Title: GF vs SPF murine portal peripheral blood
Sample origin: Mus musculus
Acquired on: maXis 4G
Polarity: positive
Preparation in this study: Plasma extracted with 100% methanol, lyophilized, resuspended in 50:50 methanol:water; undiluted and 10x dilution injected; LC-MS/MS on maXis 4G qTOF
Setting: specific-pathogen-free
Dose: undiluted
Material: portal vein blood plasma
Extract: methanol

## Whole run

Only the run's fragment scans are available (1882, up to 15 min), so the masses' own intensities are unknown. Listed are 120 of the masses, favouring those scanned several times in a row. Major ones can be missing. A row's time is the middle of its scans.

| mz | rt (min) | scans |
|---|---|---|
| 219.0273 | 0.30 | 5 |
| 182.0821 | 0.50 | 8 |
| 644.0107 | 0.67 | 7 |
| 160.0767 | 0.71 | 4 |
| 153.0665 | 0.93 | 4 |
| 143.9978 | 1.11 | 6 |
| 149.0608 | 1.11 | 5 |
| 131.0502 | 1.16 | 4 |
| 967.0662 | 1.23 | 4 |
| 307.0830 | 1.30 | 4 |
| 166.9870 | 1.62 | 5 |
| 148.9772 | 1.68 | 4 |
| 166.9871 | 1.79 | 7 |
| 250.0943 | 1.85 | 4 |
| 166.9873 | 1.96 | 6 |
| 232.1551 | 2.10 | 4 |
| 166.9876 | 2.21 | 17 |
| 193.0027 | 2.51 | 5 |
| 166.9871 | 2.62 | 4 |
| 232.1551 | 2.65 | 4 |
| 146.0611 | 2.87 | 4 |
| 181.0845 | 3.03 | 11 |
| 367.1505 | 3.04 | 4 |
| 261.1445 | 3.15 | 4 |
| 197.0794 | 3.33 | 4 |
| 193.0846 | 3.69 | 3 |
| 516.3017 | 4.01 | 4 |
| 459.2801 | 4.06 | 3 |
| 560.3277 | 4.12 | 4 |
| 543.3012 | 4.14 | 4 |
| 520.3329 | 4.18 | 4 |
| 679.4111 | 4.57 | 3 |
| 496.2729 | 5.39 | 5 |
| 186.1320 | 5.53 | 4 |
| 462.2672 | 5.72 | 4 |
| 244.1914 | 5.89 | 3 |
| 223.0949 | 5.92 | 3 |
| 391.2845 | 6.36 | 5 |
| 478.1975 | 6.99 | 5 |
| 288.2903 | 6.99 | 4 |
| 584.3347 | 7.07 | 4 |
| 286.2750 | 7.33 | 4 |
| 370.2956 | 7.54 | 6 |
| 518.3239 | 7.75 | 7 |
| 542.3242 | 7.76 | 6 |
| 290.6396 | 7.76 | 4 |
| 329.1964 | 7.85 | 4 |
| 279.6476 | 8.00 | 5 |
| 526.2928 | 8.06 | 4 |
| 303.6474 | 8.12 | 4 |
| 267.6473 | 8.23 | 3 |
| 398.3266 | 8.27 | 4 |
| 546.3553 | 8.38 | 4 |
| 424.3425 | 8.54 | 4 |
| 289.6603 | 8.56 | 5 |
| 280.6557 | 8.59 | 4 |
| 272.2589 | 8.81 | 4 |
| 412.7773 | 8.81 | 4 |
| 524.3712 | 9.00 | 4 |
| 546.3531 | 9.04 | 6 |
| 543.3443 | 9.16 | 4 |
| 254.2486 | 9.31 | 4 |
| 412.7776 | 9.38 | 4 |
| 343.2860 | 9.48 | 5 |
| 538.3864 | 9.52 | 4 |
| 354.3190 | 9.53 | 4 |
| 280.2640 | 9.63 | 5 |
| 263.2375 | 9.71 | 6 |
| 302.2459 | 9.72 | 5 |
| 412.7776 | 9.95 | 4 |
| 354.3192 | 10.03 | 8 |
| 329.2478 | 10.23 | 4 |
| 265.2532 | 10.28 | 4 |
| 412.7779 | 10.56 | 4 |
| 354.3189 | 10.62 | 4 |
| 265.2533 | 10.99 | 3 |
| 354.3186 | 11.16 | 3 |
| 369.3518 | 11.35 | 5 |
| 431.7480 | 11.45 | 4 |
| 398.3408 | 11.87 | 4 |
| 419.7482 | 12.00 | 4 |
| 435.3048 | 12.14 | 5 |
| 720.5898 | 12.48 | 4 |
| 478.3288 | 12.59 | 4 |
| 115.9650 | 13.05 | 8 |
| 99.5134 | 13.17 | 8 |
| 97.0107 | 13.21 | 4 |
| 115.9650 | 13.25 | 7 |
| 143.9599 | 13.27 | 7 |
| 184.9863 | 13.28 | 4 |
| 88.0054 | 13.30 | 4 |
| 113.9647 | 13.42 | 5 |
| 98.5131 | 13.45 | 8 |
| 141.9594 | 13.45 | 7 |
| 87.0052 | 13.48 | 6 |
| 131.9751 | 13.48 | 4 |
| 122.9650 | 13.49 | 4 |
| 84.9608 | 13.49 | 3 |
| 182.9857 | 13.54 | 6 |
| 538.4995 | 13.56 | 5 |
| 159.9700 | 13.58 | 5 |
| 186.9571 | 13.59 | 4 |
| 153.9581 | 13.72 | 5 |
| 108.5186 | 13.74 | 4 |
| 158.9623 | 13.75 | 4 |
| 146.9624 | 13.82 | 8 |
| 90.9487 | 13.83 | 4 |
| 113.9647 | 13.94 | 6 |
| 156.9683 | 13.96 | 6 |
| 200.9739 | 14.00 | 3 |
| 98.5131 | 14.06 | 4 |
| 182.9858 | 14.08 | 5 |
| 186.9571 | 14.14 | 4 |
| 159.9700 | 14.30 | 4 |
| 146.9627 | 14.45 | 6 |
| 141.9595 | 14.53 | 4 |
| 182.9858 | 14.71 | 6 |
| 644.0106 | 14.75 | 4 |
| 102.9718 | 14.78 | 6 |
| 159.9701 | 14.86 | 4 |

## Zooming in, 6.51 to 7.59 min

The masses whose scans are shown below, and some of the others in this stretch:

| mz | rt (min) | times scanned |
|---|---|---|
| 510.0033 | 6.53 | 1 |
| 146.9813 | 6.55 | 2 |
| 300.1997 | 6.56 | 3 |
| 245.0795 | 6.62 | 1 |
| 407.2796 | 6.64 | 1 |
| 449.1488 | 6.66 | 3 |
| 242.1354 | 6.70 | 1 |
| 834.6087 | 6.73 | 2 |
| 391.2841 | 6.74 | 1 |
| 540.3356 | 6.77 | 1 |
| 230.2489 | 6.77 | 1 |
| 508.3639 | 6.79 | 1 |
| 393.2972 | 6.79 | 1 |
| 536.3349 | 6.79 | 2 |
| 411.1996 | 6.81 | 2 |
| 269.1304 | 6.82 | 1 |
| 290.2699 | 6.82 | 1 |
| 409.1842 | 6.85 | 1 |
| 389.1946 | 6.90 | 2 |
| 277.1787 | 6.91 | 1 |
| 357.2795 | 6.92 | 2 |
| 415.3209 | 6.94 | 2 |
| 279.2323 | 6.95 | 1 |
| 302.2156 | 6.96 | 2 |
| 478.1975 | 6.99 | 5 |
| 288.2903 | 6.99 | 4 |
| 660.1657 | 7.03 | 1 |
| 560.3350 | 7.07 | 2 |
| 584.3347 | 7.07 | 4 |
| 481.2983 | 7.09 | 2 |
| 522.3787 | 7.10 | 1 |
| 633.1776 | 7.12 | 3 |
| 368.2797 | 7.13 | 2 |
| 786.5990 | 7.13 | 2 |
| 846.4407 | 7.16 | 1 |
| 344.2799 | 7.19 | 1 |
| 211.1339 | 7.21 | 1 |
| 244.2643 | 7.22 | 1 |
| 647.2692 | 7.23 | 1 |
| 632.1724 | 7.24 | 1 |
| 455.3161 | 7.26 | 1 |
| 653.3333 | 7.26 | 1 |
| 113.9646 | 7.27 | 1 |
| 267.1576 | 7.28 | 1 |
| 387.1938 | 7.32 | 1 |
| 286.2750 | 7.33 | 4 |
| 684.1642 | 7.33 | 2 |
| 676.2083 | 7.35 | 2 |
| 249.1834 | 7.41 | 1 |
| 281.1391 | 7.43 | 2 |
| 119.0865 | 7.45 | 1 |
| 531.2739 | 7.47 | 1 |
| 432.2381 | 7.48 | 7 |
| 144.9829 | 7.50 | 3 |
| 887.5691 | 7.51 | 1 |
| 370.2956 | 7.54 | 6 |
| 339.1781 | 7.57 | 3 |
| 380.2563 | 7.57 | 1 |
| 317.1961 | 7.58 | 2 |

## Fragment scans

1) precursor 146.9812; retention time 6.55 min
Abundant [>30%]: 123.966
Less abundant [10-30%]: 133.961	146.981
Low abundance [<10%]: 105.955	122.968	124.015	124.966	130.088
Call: Likely inorganic or metal-containing ion.

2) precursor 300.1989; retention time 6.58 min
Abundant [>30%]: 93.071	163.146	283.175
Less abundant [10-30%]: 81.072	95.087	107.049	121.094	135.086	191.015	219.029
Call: Mass differences fit NH3 to 283.175. Tentative composition C16H30NO2S+. Some main peaks are unassigned, so the spectrum may be mixed.

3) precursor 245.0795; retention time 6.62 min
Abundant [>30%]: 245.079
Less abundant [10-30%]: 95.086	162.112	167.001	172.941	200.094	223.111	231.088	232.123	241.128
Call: Low-mass fragments fit 95.086 C7H11+. Formula: undetermined. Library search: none.

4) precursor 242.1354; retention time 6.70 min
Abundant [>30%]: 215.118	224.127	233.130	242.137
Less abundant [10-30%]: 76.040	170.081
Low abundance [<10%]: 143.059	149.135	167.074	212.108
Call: Mass differences fit H2O to 224.127. Formula: undetermined. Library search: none.

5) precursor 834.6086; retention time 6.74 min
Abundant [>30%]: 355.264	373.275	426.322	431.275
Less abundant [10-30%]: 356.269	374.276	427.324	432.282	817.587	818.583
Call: Mass differences fit NH3 to 817.587. Ion formula C48H84NO10+; adduct and structure open.

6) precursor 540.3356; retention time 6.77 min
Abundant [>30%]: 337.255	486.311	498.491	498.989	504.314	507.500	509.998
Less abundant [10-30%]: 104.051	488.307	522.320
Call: Tentative composition C29H50NO6S+. Some main peaks are unassigned, so the spectrum may be mixed.

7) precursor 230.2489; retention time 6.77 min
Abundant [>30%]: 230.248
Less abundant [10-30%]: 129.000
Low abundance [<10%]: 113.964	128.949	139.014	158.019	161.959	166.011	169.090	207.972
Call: Tentative composition C14H32NO+. This scan alone may not settle the call.

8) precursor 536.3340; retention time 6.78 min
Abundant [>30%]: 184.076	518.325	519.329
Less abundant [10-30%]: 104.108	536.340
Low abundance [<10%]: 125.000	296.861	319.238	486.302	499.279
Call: Mass differences fit H2O to 518.325. C26H51NO8P+; most likely C26H50NO8P as [M+H]+. No structure assigned.

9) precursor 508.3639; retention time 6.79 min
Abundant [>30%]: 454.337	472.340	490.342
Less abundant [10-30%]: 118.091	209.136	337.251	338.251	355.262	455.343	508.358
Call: Tentative composition C29H50NO6+. Some main peaks are unassigned, so the spectrum may be mixed.

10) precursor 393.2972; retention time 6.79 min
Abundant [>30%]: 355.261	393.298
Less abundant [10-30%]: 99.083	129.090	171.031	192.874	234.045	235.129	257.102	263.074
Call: Ion formula C22H42NaO4+; adduct and structure open. This ion alone may not settle the call. Some main peaks are unassigned, so the spectrum may be mixed.

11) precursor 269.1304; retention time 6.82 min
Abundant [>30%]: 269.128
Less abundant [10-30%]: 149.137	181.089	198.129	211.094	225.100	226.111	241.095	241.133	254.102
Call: Formula: undetermined. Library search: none.

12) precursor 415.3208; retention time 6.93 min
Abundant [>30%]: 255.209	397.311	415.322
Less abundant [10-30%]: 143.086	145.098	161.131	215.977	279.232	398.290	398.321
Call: C27H43O3+; most likely C27H42O3 as [M+H]+. No structure assigned.

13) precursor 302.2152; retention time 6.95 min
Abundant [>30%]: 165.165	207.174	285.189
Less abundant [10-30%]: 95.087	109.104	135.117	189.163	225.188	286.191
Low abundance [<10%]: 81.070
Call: Mass differences fit NH3 to 285.189. Low-mass fragments fit 165.165 C12H21+, 81.070 C6H9+. Formula: undetermined. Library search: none.

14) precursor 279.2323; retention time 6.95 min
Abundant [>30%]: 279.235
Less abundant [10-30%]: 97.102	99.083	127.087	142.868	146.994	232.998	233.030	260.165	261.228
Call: Tentative composition C18H31O2+.

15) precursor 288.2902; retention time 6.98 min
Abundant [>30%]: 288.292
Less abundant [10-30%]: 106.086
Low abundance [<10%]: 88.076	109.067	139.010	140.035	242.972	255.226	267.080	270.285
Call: Tentative composition C17H38NO2+.

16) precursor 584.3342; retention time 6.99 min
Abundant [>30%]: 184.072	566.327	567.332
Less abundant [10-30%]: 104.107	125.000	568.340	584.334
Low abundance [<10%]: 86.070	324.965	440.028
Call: Mass differences fit H2O to 566.327. Tentative composition C30H51NO8P+.

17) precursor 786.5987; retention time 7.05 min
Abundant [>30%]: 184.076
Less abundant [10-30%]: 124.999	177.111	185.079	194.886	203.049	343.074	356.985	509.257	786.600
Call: Fragments are those of a phosphatidylcholine. Mass fits PC 36:2, C44H84NO8P, as [M+H]+. Only the total of carbons and double bonds is known.

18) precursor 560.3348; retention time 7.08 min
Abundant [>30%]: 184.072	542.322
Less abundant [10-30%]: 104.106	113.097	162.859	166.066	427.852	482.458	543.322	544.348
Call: Low-mass fragments fit 113.097 C7H13O+. Formula: undetermined. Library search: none.

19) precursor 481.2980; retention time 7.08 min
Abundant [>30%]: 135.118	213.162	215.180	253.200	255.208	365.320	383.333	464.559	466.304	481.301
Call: Low-mass fragments fit 135.118 C10H15+. Formula: undetermined. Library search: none.

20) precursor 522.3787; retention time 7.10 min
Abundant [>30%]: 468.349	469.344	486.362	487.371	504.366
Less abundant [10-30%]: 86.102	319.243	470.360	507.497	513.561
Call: Mass differences fit 3 H2O to 468.349. Ion formula C30H52NO6+; adduct and structure open. Some main peaks are unassigned, so the spectrum may be mixed.

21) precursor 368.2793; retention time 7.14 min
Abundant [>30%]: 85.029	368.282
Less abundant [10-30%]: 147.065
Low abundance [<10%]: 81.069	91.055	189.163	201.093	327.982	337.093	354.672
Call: Tentative composition C21H38NO4+.

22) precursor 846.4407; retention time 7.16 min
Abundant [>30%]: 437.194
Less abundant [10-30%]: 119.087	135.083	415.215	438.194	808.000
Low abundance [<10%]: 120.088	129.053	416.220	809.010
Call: Tentative composition C48H64NO12+. This ion alone may not settle the call.

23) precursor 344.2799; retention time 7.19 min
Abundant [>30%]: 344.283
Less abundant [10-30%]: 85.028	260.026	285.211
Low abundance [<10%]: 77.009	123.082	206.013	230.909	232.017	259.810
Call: Tentative composition C19H38NO4+.

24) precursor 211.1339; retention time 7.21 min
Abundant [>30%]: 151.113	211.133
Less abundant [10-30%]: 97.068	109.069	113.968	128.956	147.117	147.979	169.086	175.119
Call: Mass differences fit C2H4O2 to 151.113. Low-mass fragments fit 147.117 C11H15+. Formula: undetermined. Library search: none.

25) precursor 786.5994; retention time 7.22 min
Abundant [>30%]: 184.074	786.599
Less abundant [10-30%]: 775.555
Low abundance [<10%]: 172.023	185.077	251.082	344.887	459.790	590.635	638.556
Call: Level 3: PC 36:2 | C44H84NO8P | [M+H]+.

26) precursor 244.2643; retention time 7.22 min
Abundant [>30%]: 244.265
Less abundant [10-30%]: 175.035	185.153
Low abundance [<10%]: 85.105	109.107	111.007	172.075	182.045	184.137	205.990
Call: Tentative composition C15H34NO+. This scan alone may not settle the call.

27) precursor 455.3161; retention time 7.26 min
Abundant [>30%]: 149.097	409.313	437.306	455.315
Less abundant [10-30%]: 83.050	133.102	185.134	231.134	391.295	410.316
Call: Mass differences fit CH2O2 to 409.313. Low-mass fragments fit 149.097 C10H13O+, 133.102 C10H13+, 83.050 C5H7O+. Formula: undetermined. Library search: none.

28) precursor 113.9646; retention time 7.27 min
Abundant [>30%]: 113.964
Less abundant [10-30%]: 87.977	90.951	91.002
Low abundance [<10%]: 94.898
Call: Likely inorganic or metal-containing ion.

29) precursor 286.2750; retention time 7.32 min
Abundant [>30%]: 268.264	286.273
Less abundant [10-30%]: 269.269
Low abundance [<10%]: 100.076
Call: Low-mass fragments fit 100.076 C5H10NO+. Ranked ion formulas (unconfirmed): C17H36NO2+ 0.76. If right, neutral C17H35NO2, [M+H]+. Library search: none.

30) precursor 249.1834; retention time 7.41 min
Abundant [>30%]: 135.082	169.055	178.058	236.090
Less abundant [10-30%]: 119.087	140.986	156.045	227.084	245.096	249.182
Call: Formula: undetermined. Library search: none.

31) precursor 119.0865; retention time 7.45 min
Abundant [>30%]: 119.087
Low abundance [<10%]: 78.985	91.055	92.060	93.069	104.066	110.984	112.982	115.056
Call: Mass differences fit C2H4 to 91.055. Low-mass fragments fit 91.055 C7H7+. Formula: undetermined. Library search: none.

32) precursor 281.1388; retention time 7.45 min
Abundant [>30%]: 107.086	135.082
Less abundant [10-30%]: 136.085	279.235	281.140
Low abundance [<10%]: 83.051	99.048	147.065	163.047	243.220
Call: Mass differences fit C6H10O4 to 135.082. Tentative composition C15H21O5+.

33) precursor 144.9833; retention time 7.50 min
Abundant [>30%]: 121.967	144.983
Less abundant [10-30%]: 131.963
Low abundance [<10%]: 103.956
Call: Likely chromium adduct ion: CrC2H7NO3+. This scan alone may not settle the call.

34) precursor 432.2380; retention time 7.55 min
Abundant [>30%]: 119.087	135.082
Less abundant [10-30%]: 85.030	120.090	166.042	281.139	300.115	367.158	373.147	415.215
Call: Ion formula C24H34NO6+; adduct and structure open.

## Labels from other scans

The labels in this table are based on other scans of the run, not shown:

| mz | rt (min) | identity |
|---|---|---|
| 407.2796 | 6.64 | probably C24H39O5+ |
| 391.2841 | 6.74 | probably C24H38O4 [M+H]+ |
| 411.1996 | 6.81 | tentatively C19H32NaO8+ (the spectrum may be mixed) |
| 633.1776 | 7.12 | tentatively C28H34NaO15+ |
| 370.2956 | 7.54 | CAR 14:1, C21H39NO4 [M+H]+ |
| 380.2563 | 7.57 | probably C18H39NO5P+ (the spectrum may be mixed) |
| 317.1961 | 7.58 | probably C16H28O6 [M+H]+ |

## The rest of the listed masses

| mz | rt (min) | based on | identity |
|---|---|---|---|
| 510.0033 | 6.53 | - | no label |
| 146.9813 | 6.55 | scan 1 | probably an inorganic or metal-containing ion |
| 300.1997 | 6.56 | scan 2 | tentatively C16H30NO2S+ (the spectrum may be mixed) |
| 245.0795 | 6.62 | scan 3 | no label |
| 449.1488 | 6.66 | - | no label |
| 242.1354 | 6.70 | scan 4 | no label |
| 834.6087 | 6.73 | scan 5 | probably C48H84NO10+ |
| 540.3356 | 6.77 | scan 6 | tentatively C29H50NO6S+ (the spectrum may be mixed) |
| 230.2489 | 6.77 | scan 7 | tentatively C14H32NO+ |
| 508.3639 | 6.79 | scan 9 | tentatively C29H50NO6+ (the spectrum may be mixed) |
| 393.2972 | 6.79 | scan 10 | probably C22H42NaO4+ (the spectrum may be mixed) |
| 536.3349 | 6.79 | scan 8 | probably C26H50NO8P [M+H]+ |
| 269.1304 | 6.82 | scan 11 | no label |
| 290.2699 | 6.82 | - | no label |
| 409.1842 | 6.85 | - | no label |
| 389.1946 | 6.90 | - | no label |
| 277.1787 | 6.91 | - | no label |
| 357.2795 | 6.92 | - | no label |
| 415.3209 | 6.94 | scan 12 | probably C27H42O3 [M+H]+ |
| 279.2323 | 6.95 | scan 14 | tentatively C18H31O2+ |
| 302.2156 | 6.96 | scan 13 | no label |
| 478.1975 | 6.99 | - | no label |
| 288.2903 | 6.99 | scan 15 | tentatively C17H38NO2+ |
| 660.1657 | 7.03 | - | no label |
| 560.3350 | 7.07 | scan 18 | no label |
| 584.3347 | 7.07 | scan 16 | tentatively C30H51NO8P+ |
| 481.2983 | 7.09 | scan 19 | no label |
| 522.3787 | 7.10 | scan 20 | probably C30H52NO6+ (the spectrum may be mixed) |
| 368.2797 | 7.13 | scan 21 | tentatively C21H38NO4+ |
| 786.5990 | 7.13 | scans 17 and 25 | PC 36:2, C44H84NO8P [M+H]+ |
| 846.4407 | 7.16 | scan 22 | tentatively C48H64NO12+ |
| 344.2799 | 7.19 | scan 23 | tentatively C19H38NO4+ |
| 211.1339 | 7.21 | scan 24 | no label |
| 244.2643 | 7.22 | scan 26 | tentatively C15H34NO+ |
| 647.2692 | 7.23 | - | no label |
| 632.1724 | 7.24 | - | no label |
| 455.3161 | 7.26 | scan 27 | no label |
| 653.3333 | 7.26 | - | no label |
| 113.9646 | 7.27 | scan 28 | probably an inorganic or metal-containing ion |
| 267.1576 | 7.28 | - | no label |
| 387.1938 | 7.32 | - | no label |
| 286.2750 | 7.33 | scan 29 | no label |
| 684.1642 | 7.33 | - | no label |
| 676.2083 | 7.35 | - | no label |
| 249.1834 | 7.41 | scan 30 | no label |
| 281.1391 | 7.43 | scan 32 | tentatively C15H21O5+ |
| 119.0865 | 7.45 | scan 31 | no label |
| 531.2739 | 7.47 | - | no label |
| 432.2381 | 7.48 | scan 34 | C24H34NO6+ |
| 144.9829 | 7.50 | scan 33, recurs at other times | probably a chromium adduct ion (perhaps background, or a peak's tail) |
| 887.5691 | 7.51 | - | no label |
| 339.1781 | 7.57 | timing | probably [M+Na]+ of the molecule that gives 317.1961 (C16H28O6) |

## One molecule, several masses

- At 7.58 min, 2 masses probably come from one molecule, C16H28O6: 317.1961 [M+H]+ and 339.1781 [M+Na]+.